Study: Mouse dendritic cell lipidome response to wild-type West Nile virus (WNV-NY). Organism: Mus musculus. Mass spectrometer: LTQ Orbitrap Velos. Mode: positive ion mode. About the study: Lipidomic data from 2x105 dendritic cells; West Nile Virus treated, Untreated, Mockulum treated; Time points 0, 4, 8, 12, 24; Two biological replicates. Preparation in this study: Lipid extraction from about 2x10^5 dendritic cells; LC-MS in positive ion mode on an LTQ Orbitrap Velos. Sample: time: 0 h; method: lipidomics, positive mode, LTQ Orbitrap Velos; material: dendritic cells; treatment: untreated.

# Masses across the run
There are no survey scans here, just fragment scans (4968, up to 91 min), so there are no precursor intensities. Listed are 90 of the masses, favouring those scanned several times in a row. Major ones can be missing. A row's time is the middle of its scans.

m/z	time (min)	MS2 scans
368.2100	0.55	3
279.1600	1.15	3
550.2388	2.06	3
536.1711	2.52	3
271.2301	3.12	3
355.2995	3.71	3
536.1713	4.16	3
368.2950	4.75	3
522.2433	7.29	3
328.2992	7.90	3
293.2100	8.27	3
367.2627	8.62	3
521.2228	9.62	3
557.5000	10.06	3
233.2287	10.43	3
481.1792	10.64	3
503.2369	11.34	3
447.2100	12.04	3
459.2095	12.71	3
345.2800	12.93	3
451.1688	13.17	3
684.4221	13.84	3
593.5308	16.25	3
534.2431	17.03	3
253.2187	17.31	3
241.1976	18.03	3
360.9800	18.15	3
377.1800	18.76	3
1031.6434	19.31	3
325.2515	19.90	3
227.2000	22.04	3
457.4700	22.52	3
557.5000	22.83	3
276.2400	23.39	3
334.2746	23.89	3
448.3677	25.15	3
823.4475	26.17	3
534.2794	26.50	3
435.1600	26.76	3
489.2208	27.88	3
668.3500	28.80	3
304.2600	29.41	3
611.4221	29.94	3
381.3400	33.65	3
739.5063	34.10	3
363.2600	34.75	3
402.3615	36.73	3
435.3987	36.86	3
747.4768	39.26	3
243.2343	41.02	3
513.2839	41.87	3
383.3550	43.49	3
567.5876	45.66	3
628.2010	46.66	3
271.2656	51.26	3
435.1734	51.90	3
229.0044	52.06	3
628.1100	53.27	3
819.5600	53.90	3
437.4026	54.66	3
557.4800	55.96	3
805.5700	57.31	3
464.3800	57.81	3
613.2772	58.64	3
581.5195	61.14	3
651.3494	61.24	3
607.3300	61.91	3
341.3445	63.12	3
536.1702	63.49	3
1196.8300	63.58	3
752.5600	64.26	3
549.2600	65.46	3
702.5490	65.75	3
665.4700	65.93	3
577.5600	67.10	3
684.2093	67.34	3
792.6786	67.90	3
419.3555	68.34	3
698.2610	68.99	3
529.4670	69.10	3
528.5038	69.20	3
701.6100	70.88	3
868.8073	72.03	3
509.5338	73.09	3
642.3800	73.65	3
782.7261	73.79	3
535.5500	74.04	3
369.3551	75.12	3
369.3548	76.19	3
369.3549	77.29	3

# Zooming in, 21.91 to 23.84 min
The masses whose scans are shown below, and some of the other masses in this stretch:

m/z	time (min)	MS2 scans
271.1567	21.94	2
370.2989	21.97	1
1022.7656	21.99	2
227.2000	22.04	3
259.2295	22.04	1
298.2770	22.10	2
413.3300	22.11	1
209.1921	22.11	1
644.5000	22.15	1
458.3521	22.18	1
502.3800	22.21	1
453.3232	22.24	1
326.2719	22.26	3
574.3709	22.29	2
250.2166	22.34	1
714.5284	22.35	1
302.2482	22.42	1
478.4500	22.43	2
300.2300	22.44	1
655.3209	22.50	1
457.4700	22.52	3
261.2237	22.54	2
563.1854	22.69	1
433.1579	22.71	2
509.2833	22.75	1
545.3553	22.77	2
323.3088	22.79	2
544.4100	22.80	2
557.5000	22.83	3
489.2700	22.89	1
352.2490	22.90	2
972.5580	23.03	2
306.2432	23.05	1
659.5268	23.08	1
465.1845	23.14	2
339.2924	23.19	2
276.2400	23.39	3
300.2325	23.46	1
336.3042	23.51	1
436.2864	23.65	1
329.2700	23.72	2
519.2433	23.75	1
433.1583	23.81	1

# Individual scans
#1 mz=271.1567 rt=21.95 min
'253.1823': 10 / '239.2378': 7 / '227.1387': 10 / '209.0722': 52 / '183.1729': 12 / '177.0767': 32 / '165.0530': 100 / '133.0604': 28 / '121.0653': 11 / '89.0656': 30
The ion is C14H23O5+. This scan alone may not settle the call. Much of the strong signal is not assigned to this ion.

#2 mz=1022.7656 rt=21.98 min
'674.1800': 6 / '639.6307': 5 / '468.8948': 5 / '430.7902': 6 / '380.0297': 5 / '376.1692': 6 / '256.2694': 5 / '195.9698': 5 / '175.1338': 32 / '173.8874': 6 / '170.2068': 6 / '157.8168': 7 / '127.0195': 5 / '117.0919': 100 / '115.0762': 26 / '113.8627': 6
[M+NH4]+ of C51H104O18; best candidate, uncertain: CC(O)COC(C)COC(C)COC(C)COC(C)COC(C)COC(C)COC(C)COC(C)COC(C)COC(C)COC(C)COC(C)COC(C)COC(C)COC(C)COC(C)CO. This scan alone may not settle the call. (p = 0.55).
Assigned peaks:
115.0762 C6H11O2+
117.0919 C6H13O2+
175.1338 C9H19O3+
Possible structures for C51H104O18 [M+NH4]+ (probability):
55% CC(O)COC(C)COC(C)COC(C)COC(C)COC(C)COC(C)COC(C)COC(C)COC(C)COC(C)COC(C)COC(C)COC(C)COC(C)COC(C)COC(C)CO
45% something else

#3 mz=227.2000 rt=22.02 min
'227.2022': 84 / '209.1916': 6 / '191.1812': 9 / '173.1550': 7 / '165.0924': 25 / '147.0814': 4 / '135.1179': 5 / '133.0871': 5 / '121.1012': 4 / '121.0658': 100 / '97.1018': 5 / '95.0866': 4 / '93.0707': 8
C14H27O2+; most likely C14H26O2 as [M+H]+. No structure assigned.

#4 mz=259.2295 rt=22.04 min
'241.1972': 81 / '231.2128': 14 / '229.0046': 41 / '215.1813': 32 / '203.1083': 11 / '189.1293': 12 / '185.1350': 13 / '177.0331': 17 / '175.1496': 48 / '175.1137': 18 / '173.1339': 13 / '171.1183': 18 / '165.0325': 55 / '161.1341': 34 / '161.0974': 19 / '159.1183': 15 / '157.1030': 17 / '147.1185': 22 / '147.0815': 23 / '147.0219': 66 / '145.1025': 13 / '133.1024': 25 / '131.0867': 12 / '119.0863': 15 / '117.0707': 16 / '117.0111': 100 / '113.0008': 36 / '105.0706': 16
No annotation.

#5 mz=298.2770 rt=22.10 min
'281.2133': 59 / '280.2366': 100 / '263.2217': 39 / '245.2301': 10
The ion is C18H36NO2+. This scan alone may not settle the call. Much of the strong signal is not assigned to this ion.

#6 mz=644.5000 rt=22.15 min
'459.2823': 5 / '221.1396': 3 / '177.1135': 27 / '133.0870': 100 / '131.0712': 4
[M+NH4]+ of C32H66O11; a weak lead is CCCCCCCCCCCCOCCOCCOCCOCCOCCOCCOCCOCCOCCOCCO or something close to it. (p = 0.68). Class: Organooxygen compounds.
Assigned peaks:
131.0712 C6H11O3+
133.0870 C6H13O3+
177.1135 C8H17O4+
459.2823 C20H43O11+ loss of C12H27N

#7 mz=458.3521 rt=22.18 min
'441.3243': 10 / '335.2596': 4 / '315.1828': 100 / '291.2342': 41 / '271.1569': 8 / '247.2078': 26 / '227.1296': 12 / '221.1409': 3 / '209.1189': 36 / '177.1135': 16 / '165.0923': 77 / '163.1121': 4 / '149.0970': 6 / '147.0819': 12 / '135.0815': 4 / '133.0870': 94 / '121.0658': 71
[M+NH4]+ of C25H44O6; a weak lead is CCCCCCC(C)(C)c1ccc(OCCOCCOCCOCCOCCO)cc1 or something close to it. (p = 0.52).
Assigned peaks:
121.0658 C8H9O+
135.0815 C9H11O+
147.0819 C10H11O+
149.0970 C10H13O+
165.0923 C10H13O2+
209.1189 C12H17O3+
227.1296 C12H19O4+
247.2078 C17H27O+
271.1569 C14H23O5+ loss of C11H25NO
315.1828 C16H27O6+ loss of C9H21N
441.3243 C25H45O6+ loss of NH3
Possible structures for C25H44O6 [M+NH4]+ (probability):
26% CCCCCCC(C)(C)c1ccc(OCCOCCOCCOCCOCCO)cc1
11% CCCCCCCCCc1ccc(OCCOCCOCCOCCOCCO)cc1
4% CCCCCC(C)(CC)c1ccc(OCCOCCOCCOCCOCCO)cc1
4% CCC(C)CCC(CC)c1ccc(OCCOCCOCCOCCOCCO)cc1
55% something else

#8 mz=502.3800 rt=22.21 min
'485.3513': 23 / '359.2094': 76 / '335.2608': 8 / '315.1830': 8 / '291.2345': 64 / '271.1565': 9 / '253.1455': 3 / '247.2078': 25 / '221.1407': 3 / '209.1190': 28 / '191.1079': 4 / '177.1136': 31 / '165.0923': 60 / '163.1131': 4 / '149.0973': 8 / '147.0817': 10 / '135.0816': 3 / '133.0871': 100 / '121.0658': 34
[M+NH4]+ of C27H48O7; a weak lead is CCCCCCCCCc1ccc(OCCOCCOCCOCCOCCOCCO)cc1 or something close to it. (p = 0.52). Class: Benzene and substituted derivatives.
Assigned peaks:
121.0658 C8H9O+
147.0817 C10H11O+
149.0973 C10H13O+
163.1131 C11H15O+
165.0923 C10H13O2+
209.1190 C12H17O3+
247.2078 C17H27O+
271.1565 C14H23O5+
315.1830 C16H27O6+ loss of C11H25NO
359.2094 C18H31O7+ loss of C9H21N
485.3513 C27H49O7+ loss of NH3
Possible structures for C27H48O7 [M+NH4]+ (probability):
37% CCCCCCCCCc1ccc(OCCOCCOCCOCCOCCOCCO)cc1
29% CCCCCCC(C)(C)c1ccc(OCCOCCOCCOCCOCCOCCO)cc1
4% CCC(C)CCC(CC)c1ccc(OCCOCCOCCOCCOCCOCCO)cc1
30% something else

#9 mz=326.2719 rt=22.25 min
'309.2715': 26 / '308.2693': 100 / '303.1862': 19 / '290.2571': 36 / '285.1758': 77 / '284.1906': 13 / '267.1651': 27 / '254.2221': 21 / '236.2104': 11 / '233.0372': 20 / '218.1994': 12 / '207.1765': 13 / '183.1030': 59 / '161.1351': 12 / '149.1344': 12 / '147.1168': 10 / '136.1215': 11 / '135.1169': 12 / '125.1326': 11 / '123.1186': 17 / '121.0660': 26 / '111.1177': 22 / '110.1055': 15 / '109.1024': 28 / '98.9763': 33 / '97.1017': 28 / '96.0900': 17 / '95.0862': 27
Tentative composition C19H36NO3+.

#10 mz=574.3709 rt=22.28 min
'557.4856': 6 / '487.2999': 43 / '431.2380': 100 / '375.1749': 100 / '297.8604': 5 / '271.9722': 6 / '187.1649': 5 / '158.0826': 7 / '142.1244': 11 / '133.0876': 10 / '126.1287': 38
Small ions: 158.0826 C7H12NO3+, 142.1244 C8H16NO+, 133.0876 C6H13O3+, 126.1287 C8H16N+. Ranked ion formulas (unconfirmed): C33H53NO5P+ 0.36.

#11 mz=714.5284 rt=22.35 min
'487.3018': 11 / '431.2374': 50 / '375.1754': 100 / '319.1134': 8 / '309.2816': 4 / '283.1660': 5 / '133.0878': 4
Ranked ion formulas (unconfirmed): C43H73NO5P+ 0.37.

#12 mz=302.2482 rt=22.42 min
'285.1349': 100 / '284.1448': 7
Tentative composition C18H33NNaO+. Another ion of the same compound would help confirm this. Much of the strong signal is not assigned to this ion.

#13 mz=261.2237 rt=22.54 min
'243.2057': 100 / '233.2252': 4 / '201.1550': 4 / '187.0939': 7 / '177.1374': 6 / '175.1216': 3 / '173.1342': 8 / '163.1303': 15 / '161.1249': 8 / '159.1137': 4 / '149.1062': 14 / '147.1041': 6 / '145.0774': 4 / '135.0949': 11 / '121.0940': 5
The ion is C18H29O+. This scan alone may not settle the call. Much of the strong signal is not assigned to this ion.

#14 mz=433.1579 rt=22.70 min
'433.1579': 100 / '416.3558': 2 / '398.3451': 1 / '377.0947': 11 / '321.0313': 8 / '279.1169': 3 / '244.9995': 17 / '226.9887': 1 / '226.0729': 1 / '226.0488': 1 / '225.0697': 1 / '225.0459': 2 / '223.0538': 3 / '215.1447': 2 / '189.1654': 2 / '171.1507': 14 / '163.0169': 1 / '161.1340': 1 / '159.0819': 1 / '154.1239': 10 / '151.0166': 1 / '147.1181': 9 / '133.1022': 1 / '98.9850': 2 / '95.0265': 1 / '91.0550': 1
Losses from the precursor: C4H8 to 377.0947. Small ions: 171.1507 C9H19N2O+, 161.1340 C12H17+, 154.1239 C9H16NO+, 147.1181 C11H15+, 133.1022 C10H13+.

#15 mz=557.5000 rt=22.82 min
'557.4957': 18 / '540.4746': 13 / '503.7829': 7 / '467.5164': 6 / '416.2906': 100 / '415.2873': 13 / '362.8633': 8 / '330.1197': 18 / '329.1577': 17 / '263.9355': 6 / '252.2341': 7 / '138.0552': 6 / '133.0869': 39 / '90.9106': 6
Losses from the precursor: NH3 to 540.4746. Small ions: 133.0869 C6H13O3+.

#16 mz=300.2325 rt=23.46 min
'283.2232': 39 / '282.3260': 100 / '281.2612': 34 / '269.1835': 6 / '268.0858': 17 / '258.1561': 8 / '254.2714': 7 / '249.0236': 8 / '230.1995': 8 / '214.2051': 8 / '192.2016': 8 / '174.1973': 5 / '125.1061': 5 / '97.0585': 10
The ion is C18H31NNaO+. Another ion of the same compound would help confirm this.

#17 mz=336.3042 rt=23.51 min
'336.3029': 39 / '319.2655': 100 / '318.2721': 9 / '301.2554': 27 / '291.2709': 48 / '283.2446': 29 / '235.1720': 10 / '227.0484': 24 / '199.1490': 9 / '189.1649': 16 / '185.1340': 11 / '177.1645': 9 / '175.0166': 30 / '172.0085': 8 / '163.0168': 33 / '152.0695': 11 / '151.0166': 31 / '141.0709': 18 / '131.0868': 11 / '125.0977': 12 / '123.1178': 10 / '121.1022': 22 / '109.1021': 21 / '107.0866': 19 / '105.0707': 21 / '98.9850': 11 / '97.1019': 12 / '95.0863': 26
Small ions: 131.0868 C10H11+, 125.0977 C8H13O+, 123.1178 C9H15+, 121.1022 C9H13+, 109.1021 C8H13+, 107.0866 C8H11+, 105.0707 C8H9+, 97.1019 C7H13+, 95.0863 C7H11+.

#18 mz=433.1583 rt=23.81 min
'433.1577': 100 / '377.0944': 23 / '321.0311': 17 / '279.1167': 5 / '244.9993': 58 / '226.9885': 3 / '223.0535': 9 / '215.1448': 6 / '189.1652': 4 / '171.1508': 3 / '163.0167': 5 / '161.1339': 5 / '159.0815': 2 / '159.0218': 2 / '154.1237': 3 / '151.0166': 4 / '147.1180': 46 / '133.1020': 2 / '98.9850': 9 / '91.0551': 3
Losses from the precursor: C4H8 to 377.0944. Small ions: 171.1508 C9H19N2O+, 161.1339 C12H17+, 154.1237 C9H16NO+, 147.1180 C11H15+, 91.0551 C7H7+.

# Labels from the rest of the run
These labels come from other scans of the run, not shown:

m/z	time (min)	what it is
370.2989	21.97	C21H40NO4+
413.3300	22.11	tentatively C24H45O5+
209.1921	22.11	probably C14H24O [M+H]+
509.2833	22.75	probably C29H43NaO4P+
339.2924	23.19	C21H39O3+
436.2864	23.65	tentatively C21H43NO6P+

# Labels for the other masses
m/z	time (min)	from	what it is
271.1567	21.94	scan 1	probably C14H23O5+ (the spectrum may be mixed)
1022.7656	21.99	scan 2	tentatively CC(O)COC(C)COC(C)COC(C)COC(C)COC(C)COC(C)COC(C)COC(C)COC(C)COC(C)COC(C)COC(C)COC(C)COC(C)COC(C)COC(C)CO, C51H104O18 [M+NH4]+, usually a lab contaminant
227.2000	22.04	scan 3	probably C14H26O2 [M+H]+
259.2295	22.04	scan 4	unlabelled
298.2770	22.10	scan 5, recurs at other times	probably C18H36NO2+ (the spectrum may be mixed) (perhaps background, or a peak's tail)
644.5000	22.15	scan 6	tentatively CCCCCCCCCCCCOCCOCCOCCOCCOCCOCCOCCOCCOCCOCCO or an isomer, C32H66O11 [M+NH4]+, usually a lab contaminant
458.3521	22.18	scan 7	tentatively CCCCCCC(C)(C)c1ccc(OCCOCCOCCOCCOCCO)cc1 or an isomer, C25H44O6 [M+NH4]+, usually a lab contaminant
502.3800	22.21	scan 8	tentatively CCCCCCCCCc1ccc(OCCOCCOCCOCCOCCOCCO)cc1 or an isomer, C27H48O7 [M+NH4]+, usually a lab contaminant
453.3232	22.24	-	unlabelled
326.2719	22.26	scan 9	tentatively C19H36NO3+
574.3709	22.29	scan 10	unlabelled
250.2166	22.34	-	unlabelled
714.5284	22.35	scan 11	unlabelled
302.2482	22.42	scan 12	tentatively C18H33NNaO+ (the spectrum may be mixed)
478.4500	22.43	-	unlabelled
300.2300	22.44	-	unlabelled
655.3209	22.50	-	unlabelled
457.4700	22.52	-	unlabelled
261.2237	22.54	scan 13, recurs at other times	probably C18H29O+ (the spectrum may be mixed) (perhaps background, or a peak's tail)
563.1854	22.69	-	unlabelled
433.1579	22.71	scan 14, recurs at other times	unlabelled (perhaps background, or a peak's tail)
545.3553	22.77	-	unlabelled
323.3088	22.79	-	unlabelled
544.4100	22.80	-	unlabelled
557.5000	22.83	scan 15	unlabelled
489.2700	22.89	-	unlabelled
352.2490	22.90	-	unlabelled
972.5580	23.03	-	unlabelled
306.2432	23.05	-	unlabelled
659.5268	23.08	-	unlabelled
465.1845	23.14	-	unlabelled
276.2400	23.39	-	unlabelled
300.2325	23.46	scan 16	probably C18H31NNaO+
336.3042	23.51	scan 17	unlabelled
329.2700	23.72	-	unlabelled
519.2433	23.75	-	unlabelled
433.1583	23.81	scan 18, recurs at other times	unlabelled (perhaps background, or a peak's tail)